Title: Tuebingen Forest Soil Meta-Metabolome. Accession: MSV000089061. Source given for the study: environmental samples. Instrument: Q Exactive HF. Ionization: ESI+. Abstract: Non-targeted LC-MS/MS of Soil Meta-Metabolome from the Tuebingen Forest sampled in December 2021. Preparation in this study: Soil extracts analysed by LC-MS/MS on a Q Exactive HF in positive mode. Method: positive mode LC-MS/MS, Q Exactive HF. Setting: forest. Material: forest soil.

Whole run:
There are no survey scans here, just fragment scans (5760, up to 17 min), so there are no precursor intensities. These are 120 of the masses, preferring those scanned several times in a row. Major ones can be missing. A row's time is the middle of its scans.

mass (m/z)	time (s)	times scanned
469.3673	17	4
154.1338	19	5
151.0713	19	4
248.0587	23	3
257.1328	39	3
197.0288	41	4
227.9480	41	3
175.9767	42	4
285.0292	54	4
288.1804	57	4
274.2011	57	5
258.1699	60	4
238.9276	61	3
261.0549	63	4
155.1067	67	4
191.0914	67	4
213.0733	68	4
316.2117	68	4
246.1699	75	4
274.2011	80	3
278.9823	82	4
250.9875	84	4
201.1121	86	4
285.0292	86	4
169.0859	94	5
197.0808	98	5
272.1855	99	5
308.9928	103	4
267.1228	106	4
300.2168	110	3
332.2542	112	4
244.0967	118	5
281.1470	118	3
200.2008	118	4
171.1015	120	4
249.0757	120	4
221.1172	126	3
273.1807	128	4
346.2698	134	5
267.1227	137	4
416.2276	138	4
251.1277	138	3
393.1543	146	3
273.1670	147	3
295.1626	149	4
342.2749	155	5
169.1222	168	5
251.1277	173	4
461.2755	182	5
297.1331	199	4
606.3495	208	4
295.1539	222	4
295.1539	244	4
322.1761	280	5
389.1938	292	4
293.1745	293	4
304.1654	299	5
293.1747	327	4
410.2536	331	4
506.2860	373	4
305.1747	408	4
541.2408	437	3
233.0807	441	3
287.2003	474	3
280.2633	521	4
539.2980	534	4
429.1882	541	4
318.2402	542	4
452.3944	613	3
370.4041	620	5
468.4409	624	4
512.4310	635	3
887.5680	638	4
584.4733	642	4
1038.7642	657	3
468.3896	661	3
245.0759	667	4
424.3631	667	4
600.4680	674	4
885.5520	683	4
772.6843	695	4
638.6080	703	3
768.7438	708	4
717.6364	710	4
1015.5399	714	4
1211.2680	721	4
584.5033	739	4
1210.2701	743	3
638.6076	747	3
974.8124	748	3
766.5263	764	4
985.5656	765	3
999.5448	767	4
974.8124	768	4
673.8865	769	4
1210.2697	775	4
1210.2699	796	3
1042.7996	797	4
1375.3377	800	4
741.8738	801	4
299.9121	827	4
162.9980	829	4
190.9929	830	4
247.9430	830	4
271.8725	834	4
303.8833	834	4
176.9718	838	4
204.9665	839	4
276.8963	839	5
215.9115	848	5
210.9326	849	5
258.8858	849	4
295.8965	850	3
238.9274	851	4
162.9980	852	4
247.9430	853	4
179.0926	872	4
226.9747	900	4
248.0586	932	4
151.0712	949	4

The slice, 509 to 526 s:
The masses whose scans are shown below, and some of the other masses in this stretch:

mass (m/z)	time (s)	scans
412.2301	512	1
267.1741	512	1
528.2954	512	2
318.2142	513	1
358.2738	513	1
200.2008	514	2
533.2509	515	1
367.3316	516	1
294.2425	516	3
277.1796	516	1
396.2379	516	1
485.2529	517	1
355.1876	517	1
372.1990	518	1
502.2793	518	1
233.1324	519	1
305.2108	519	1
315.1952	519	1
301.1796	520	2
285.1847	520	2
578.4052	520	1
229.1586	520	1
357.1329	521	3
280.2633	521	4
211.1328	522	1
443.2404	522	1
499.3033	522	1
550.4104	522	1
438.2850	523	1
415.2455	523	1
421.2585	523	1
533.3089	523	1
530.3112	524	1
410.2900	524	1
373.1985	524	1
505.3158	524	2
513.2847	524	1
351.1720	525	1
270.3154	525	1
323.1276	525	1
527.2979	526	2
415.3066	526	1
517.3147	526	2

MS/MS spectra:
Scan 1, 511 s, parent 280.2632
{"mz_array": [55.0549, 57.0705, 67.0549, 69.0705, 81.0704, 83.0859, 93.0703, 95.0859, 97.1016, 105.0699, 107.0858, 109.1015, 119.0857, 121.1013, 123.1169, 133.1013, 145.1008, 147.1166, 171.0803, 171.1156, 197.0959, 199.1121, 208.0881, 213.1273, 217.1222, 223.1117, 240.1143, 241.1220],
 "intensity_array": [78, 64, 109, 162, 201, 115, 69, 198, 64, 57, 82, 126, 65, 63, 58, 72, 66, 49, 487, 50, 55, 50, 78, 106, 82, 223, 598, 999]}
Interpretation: Tentative composition C18H34NO+. A better scan would help confirm this. Some main peaks are unassigned, so the spectrum may be mixed.

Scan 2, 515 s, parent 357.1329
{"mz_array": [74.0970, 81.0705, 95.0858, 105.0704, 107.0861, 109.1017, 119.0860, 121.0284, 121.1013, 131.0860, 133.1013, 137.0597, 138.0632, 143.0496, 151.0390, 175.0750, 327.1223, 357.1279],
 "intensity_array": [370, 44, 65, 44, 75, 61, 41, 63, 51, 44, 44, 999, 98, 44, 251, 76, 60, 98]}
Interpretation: Likely formula C20H20O6 ([M+H]+, ion C20H21O6+). Estimated probability 0.73.
Peak assignments: 175.0750 C11H11O2+ loss of C9H10O4; 151.0390 C8H7O3+; 143.0496 C10H7O+; 137.0597 C8H9O2+; 121.0284 C7H5O2+; 119.0860 C9H11+; 109.1017 C8H13+; 107.0861 C8H11+; 105.0704 C8H9+; 95.0858 C7H11+; 81.0705 C6H9+
Structure candidates, most likely first: Pluviatilol, COc1cc(C2OCC3C(c4ccc5c(c4)OCO5)OCC23)ccc1O as [M+H]+: 0.24; 6-hydroxypinoresinol, COc1cc(C2OCC3C2COC3(O)c2ccc(O)c(OC)c2)ccc1O as [M+H-H2O]+: 0.09; something else: 0.67

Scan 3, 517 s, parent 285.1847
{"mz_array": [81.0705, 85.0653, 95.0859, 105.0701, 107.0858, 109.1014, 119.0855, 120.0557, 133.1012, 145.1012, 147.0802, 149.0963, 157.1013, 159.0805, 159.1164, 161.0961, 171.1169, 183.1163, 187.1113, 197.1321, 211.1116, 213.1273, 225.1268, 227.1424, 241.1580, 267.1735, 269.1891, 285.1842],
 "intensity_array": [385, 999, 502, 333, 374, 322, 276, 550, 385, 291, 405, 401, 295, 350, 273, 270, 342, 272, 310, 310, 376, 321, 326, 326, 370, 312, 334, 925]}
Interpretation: The ion is C19H25O2+. Estimated probability 1.00.
Peak assignments: 285.1842 C19H25O2+ precursor; 213.1273 C15H17O+ loss of C4H8O; 211.1116 C15H15O+ loss of C4H10O; 197.1321 C15H17+ loss of C4H8O2; 187.1113 C13H15O+ loss of C6H10O; 183.1163 C14H15+ loss of C5H10O2; 171.1169 C13H15+ loss of C6H10O2; 161.0961 C11H13O+ loss of C8H12O; 159.0805 C11H11O+ loss of C8H14O; 157.1013 C12H13+ loss of C7H12O2; 119.0855 C9H11+ loss of C10H14O2; 109.1014 C8H13+ loss of C11H12O2; 107.0858 C8H11+ loss of C11H14O2; 105.0701 C8H9+ loss of C11H16O2; 95.0859 C7H11+ loss of C12H14O2; 85.0653 C5H9O+; 81.0705 C6H9+

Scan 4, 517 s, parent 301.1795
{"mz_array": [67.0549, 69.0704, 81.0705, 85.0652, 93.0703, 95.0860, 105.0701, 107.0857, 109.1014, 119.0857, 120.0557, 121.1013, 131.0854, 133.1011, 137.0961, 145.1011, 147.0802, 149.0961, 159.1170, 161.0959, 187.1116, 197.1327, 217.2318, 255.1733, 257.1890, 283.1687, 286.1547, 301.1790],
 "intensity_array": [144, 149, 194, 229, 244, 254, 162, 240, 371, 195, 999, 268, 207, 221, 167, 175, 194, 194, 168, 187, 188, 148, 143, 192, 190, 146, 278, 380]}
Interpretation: The ion is C19H25O3+. Estimated probability 1.00.
Peak assignments: 301.1790 C19H25O3+ precursor; 197.1327 C15H17+ loss of C4H8O3; 187.1116 C13H15O+ loss of C6H10O2; 161.0959 C11H13O+ loss of C8H12O2; 137.0961 C9H13O+ loss of C10H12O2; 119.0857 C9H11+ loss of C10H14O3; 109.1014 C8H13+ loss of C11H12O3; 107.0857 C8H11+ loss of C11H14O3; 105.0701 C8H9+ loss of C11H16O3; 95.0860 C7H11+; 93.0703 C7H9+; 85.0652 C5H9O+; 81.0705 C6H9+; 69.0704 C5H9+; 67.0549 C5H7+

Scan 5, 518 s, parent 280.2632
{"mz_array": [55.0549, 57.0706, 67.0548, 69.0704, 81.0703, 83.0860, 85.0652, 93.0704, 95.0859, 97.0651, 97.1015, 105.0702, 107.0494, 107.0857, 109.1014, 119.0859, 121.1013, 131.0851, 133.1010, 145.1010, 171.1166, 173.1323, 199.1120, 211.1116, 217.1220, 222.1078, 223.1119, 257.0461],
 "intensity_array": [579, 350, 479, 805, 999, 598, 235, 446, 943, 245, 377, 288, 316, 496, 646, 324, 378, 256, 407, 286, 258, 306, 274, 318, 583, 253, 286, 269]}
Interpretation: Tentative composition C18H34NO+. Estimated probability 0.87.
Peak assignments: 119.0859 C9H11+; 109.1014 C8H13+ loss of C10H21NO; 107.0857 C8H11+ loss of C10H23NO; 107.0494 C7H7O+; 105.0702 C8H9+; 97.1015 C7H13+ loss of C11H21NO; 97.0651 C6H9O+ loss of C12H25N; 95.0859 C7H11+ loss of C11H23NO; 93.0704 C7H9+ loss of C11H25NO; 85.0652 C5H9O+ loss of C13H25N; 83.0860 C6H11+ loss of C12H23NO; 81.0703 C6H9+ loss of C12H25NO; 69.0704 C5H9+; 67.0548 C5H7+; 57.0706 C4H9+; 55.0549 C4H7+

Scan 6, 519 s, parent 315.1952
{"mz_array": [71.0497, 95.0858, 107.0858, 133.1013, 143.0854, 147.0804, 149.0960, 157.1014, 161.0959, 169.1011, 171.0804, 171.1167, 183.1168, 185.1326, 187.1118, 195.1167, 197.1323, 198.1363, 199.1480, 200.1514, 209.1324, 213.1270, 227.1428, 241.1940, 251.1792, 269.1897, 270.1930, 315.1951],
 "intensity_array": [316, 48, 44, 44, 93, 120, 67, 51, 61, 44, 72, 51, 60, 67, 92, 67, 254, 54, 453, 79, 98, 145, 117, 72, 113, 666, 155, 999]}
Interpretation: Likely formula C20H26O3 ([M+H]+, ion C20H27O3+). Estimated probability 0.86.
Peak assignments: 315.1951 C20H27O3+ precursor; 269.1897 C19H25O+ loss of CH2O2; 251.1792 C19H23+ loss of CH2O2 + H2O; 227.1428 C16H19O+ loss of C4H8O2; 213.1270 C15H17O+ loss of C5H10O2; 209.1324 C16H17+ loss of C4H10O3; 199.1480 C15H19+ loss of C5H8O3; 197.1323 C15H17+ loss of C5H10O3; 195.1167 C15H15+ loss of C5H12O3; 187.1118 C13H15O+ loss of C7H12O2; 185.1326 C14H17+ loss of C6H10O3; 183.1168 C14H15+ loss of C6H12O3; 171.1167 C13H15+ loss of C7H12O3; 171.0804 C12H11O+ loss of C8H16O2; 169.1011 C13H13+ loss of C7H14O3; 161.0959 C11H13O+ loss of C9H14O2; 157.1014 C12H13+ loss of C8H14O3; 143.0854 C11H11+ loss of C9H16O3; 107.0858 C8H11+; 95.0858 C7H11+; 71.0497 C4H7O+

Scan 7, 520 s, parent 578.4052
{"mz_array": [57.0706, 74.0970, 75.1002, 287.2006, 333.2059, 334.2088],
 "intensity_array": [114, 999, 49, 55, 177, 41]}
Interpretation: Tentative composition C33H56NO7+. Estimated probability 0.57.
Peak assignments: 333.2059 C20H29O4+; 287.2006 C19H27O2+; 74.0970 C4H12N+; 57.0706 C4H9+

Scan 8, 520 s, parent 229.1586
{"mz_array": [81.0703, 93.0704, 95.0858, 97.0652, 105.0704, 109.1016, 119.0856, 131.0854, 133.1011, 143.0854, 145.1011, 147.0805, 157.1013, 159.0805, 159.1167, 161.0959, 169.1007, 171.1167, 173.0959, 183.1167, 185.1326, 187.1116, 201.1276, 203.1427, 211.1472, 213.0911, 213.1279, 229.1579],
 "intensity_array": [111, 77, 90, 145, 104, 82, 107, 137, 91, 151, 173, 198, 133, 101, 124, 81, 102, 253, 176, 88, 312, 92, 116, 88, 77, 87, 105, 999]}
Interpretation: The ion is C16H21O+. Estimated probability 1.00.
Peak assignments: 229.1579 C16H21O+ precursor; 213.1279 C15H17O+ loss of CH4; 203.1427 C14H19O+ loss of C2H2; 201.1276 C14H17O+ loss of C2H4; 187.1116 C13H15O+ loss of C3H6; 185.1326 C14H17+ loss of C2H4O; 183.1167 C14H15+ loss of C2H6O; 173.0959 C12H13O+ loss of C4H8; 171.1167 C13H15+ loss of C3H6O; 169.1007 C13H13+ loss of C3H8O; 161.0959 C11H13O+ loss of C5H8; 159.0805 C11H11O+ loss of C5H10; 157.1013 C12H13+ loss of C4H8O; 143.0854 C11H11+ loss of C5H10O; 119.0856 C9H11+ loss of C7H10O; 109.1016 C8H13+ loss of C8H8O; 105.0704 C8H9+ loss of C8H12O; 97.0652 C6H9O+ loss of C10H12; 95.0858 C7H11+ loss of C9H10O; 93.0704 C7H9+ loss of C9H12O; 81.0703 C6H9+ loss of C10H12O

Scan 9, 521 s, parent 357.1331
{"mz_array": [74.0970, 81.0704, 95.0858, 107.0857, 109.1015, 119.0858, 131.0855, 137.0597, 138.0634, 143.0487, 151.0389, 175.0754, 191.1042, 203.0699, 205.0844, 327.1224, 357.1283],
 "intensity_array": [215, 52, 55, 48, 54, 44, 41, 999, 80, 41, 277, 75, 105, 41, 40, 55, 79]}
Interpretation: Likely formula C20H20O6 ([M+H]+, ion C20H21O6+). Estimated probability 0.73.
Peak assignments: 327.1224 C19H19O5+ loss of CH2O; 203.0699 C12H11O3+ loss of C8H10O3; 175.0754 C11H11O2+ loss of C9H10O4; 151.0389 C8H7O3+; 143.0487 C10H7O+; 137.0597 C8H9O2+; 119.0858 C9H11+; 109.1015 C8H13+; 107.0857 C8H11+; 95.0858 C7H11+; 81.0704 C6H9+
Structure candidates, most likely first: Pluviatilol, COc1cc(C2OCC3C(c4ccc5c(c4)OCO5)OCC23)ccc1O as [M+H]+: 0.24; 6-hydroxypinoresinol, COc1cc(C2OCC3C2COC3(O)c2ccc(O)c(OC)c2)ccc1O as [M+H-H2O]+: 0.09; something else: 0.67

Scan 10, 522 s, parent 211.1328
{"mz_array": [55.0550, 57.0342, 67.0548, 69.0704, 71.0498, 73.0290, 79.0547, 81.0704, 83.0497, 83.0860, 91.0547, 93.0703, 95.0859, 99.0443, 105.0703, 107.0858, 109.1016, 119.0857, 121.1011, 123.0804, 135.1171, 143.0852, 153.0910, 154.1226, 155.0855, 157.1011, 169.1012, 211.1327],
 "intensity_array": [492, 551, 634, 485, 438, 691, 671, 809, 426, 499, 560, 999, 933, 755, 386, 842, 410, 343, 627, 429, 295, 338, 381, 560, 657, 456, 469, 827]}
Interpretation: The ion is C12H19O3+. Estimated probability 1.00.
Peak assignments: 211.1327 C12H19O3+ precursor; 157.1011 C12H13+ loss of 3 H2O; 153.0910 C9H13O2+ loss of C3H6O; 143.0852 C11H11+; 135.1171 C10H15+ loss of C2H4O3; 119.0857 C9H11+ loss of C3H8O3; 109.1016 C8H13+ loss of C4H6O3; 107.0858 C8H11+ loss of C4H8O3; 105.0703 C8H9+ loss of C4H10O3; 99.0443 C5H7O2+ loss of C7H12O; 95.0859 C7H11+ loss of C5H8O3; 93.0703 C7H9+ loss of C5H10O3; 91.0547 C7H7+ loss of C5H12O3; 83.0860 C6H11+ loss of C6H8O3; 83.0497 C5H7O+ loss of C7H12O2; 81.0704 C6H9+ loss of C6H10O3; 79.0547 C6H7+ loss of C6H12O3; 73.0290 C3H5O2+ loss of C9H14O; 71.0498 C4H7O+ loss of C8H12O2; 69.0704 C5H9+ loss of C7H10O3; 67.0548 C5H7+ loss of C7H12O3; 57.0342 C3H5O+ loss of C9H14O2; 55.0550 C4H7+ loss of C8H12O3
Structure candidates for C12H18O3 [M+H]+, most likely first: Jasmonic acid, CCC=CCC1C(=O)CCC1CC(=O)O: 0.12; something else: 0.88

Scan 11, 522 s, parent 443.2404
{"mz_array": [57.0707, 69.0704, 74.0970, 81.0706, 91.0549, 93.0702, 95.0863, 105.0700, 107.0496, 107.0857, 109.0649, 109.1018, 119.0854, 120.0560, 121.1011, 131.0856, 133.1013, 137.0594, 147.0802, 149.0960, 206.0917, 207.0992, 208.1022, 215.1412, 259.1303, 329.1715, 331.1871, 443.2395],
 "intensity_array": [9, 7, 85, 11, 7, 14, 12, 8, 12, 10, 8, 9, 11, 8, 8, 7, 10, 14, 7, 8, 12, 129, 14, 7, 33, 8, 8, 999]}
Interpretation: Tentative composition C24H36NaO6+. Estimated probability 0.68.
Peak assignments: 443.2395 C24H36NaO6+ precursor; 259.1303 C14H20NaO3+ loss of C10H16O3; 215.1412 C13H20NaO+; 207.0992 C10H16NaO3+; 137.0594 C8H9O2+; 119.0854 C9H11+; 109.1018 C8H13+; 109.0649 C7H9O+; 107.0857 C8H11+; 107.0496 C7H7O+; 105.0700 C8H9+; 95.0863 C7H11+; 93.0702 C7H9+; 91.0549 C7H7+; 81.0706 C6H9+; 69.0704 C5H9+; 57.0707 C4H9+

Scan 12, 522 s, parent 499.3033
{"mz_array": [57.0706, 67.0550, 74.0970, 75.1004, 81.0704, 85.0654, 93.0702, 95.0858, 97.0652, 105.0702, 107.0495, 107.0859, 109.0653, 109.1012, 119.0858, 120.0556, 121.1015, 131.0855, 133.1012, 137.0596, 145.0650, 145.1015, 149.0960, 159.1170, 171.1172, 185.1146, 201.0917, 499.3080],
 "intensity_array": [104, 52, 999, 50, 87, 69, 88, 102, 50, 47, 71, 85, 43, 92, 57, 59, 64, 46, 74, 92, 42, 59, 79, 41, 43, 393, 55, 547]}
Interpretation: Tentative composition C30H43O6+. A better scan would help confirm this. Some main peaks are unassigned, so the spectrum may be mixed.

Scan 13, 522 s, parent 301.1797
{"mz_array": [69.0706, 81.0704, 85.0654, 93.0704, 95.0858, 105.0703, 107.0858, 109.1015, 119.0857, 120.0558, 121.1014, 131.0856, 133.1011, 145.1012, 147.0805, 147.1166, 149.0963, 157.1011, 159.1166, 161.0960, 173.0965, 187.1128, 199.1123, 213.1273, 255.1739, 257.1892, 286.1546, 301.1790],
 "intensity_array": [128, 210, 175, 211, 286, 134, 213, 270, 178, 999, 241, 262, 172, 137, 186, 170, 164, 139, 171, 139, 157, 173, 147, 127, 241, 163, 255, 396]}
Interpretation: The ion is C19H25O3+. Estimated probability 1.00.
Peak assignments: 301.1790 C19H25O3+ precursor; 213.1273 C15H17O+ loss of C4H8O2; 199.1123 C14H15O+ loss of C5H10O2; 187.1128 C13H15O+ loss of C6H10O2; 173.0965 C12H13O+ loss of C7H12O2; 161.0960 C11H13O+ loss of C8H12O2; 157.1011 C12H13+ loss of C7H12O3; 147.1166 C11H15+ loss of C8H10O3; 119.0857 C9H11+ loss of C10H14O3; 109.1015 C8H13+ loss of C11H12O3; 107.0858 C8H11+ loss of C11H14O3; 105.0703 C8H9+ loss of C11H16O3; 95.0858 C7H11+; 93.0704 C7H9+; 85.0654 C5H9O+; 81.0704 C6H9+; 69.0706 C5H9+

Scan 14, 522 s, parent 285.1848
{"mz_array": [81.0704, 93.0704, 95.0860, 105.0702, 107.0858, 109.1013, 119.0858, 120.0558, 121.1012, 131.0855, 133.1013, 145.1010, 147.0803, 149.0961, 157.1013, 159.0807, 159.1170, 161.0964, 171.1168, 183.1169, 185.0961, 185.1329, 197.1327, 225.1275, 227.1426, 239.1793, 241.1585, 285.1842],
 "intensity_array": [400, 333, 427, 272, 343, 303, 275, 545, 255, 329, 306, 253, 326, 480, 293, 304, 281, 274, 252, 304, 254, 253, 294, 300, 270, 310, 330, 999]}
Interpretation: The ion is C19H25O2+. Estimated probability 1.00.
Peak assignments: 285.1842 C19H25O2+ precursor; 241.1585 C17H21O+ loss of C2H4O; 239.1793 C18H23+ loss of CH2O2; 227.1426 C16H19O+ loss of C3H6O; 225.1275 C16H17O+ loss of C3H8O; 197.1327 C15H17+ loss of C4H8O2; 185.1329 C14H17+ loss of C5H8O2; 185.0961 C13H13O+ loss of C6H12O; 183.1169 C14H15+ loss of C5H10O2; 171.1168 C13H15+ loss of C6H10O2; 161.0964 C11H13O+ loss of C8H12O; 159.0807 C11H11O+ loss of C8H14O; 157.1013 C12H13+ loss of C7H12O2; 119.0858 C9H11+ loss of C10H14O2; 109.1013 C8H13+ loss of C11H12O2; 107.0858 C8H11+ loss of C11H14O2; 105.0702 C8H9+ loss of C11H16O2; 95.0860 C7H11+ loss of C12H14O2; 93.0704 C7H9+ loss of C12H16O2; 81.0704 C6H9+

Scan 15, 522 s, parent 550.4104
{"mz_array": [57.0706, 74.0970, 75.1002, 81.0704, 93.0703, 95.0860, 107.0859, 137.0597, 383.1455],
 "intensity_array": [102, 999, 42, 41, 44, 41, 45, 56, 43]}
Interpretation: Tentative composition C32H56NO6+. Estimated probability 0.72.
Peak assignments: 137.0597 C8H9O2+; 107.0859 C8H11+; 95.0860 C7H11+; 93.0703 C7H9+; 81.0704 C6H9+; 57.0706 C4H9+

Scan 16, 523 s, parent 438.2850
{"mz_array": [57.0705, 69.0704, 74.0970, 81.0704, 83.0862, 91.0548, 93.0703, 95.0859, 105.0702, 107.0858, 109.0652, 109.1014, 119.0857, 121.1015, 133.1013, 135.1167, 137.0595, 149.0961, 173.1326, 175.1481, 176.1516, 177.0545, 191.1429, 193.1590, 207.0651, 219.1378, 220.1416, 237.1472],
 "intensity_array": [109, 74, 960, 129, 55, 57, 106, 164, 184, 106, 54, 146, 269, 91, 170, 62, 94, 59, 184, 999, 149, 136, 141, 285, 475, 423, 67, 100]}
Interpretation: Tentative composition C24H40NO6+. Estimated probability 0.90.
Peak assignments: 219.1378 C14H19O2+; 207.0651 C11H11O4+; 193.1590 C13H21O+; 191.1429 C13H19O+; 177.0545 C10H9O3+; 175.1481 C13H19+; 173.1326 C13H17+; 137.0595 C8H9O2+; 135.1167 C10H15+; 119.0857 C9H11+; 109.1014 C8H13+; 109.0652 C7H9O+; 107.0858 C8H11+; 105.0702 C8H9+; 95.0859 C7H11+; 93.0703 C7H9+; 91.0548 C7H7+; 83.0862 C6H11+; 81.0704 C6H9+; 69.0704 C5H9+; 57.0705 C4H9+

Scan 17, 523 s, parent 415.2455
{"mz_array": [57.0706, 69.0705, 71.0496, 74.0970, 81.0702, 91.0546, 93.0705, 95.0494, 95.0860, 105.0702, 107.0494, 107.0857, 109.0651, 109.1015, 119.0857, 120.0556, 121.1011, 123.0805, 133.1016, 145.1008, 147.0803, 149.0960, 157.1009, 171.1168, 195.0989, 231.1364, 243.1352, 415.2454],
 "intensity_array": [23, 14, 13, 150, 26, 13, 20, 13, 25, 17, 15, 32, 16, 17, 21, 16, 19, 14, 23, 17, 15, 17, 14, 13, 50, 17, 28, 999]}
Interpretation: Likely formula C23H36O5 ([M+Na]+, ion C23H36NaO5+). Estimated probability 0.81.
Peak assignments: 415.2454 C23H36NaO5+ precursor; 243.1352 C14H20NaO2+ loss of C9H16O3; 231.1364 C13H20NaO2+ loss of C10H16O3; 195.0989 C9H16NaO3+; 171.1168 C13H15+; 157.1009 C12H13+; 119.0857 C9H11+; 109.1015 C8H13+; 109.0651 C7H9O+; 107.0857 C8H11+; 107.0494 C7H7O+; 105.0702 C8H9+; 95.0860 C7H11+; 95.0494 C6H7O+; 93.0705 C7H9+; 91.0546 C7H7+; 81.0702 C6H9+; 71.0496 C4H7O+; 69.0705 C5H9+; 57.0706 C4H9+

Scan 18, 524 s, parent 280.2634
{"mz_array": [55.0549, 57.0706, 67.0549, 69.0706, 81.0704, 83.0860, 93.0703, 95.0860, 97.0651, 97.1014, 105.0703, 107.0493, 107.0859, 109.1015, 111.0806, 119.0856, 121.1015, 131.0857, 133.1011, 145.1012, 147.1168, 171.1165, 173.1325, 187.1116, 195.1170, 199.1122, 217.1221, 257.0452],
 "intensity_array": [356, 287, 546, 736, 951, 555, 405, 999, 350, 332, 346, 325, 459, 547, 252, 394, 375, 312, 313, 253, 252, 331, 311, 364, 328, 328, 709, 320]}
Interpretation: The ion is C18H34NO+. Estimated probability 1.00.
Peak assignments: 147.1168 C11H15+; 119.0856 C9H11+; 111.0806 C7H11O+ loss of C11H23N; 109.1015 C8H13+ loss of C10H21NO; 107.0859 C8H11+ loss of C10H23NO; 107.0493 C7H7O+; 105.0703 C8H9+; 97.1014 C7H13+ loss of C11H21NO; 97.0651 C6H9O+ loss of C12H25N; 95.0860 C7H11+ loss of C11H23NO; 93.0703 C7H9+ loss of C11H25NO; 83.0860 C6H11+ loss of C12H23NO; 81.0704 C6H9+ loss of C12H25NO; 69.0706 C5H9+; 67.0549 C5H7+; 57.0706 C4H9+; 55.0549 C4H7+

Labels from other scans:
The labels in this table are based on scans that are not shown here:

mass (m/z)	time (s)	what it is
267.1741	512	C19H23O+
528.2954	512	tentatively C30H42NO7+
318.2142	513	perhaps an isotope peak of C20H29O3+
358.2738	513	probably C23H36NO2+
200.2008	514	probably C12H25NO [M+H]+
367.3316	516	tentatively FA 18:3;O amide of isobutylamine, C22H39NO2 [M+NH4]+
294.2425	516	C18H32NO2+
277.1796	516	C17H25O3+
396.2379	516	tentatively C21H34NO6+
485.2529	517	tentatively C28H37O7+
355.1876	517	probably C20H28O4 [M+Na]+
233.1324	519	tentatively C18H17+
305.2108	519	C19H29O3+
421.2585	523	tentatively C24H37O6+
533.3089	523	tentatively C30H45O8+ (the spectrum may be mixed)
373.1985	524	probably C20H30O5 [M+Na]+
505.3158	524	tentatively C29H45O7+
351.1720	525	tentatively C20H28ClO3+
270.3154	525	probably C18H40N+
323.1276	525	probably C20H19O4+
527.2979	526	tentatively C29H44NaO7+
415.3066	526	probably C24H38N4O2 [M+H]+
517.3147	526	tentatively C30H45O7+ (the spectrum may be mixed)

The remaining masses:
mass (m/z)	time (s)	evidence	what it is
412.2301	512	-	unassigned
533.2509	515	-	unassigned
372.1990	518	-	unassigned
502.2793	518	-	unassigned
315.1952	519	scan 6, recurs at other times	probably C20H26O3 [M+H]+ (perhaps background, or a peak's tail)
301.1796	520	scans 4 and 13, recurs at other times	C19H25O3+ (perhaps background, or a peak's tail)
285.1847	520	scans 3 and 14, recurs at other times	C19H25O2+ (perhaps background, or a peak's tail)
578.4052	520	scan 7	tentatively C33H56NO7+
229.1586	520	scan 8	C16H21O+
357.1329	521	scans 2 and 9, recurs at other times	probably C20H20O6 [M+H]+ (perhaps background, or a peak's tail)
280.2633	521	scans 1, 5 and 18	tentatively C18H34NO+ (the spectrum may be mixed)
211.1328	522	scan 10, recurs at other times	C12H19O3+ (perhaps background, or a peak's tail)
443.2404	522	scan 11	tentatively C24H36NaO6+
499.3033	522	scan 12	tentatively C30H43O6+ (the spectrum may be mixed)
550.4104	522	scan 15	tentatively C32H56NO6+
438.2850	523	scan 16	tentatively C24H40NO6+
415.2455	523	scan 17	probably C23H36O5 [M+Na]+
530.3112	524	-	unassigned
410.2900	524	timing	probably [M+NH4]+ of the molecule that gives 415.2455 (C23H36O5)
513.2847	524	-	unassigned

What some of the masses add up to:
- At 523 s, 2 masses probably come from one molecule, C23H36O5: 415.2455 [M+Na]+ and 410.2900 [M+NH4]+.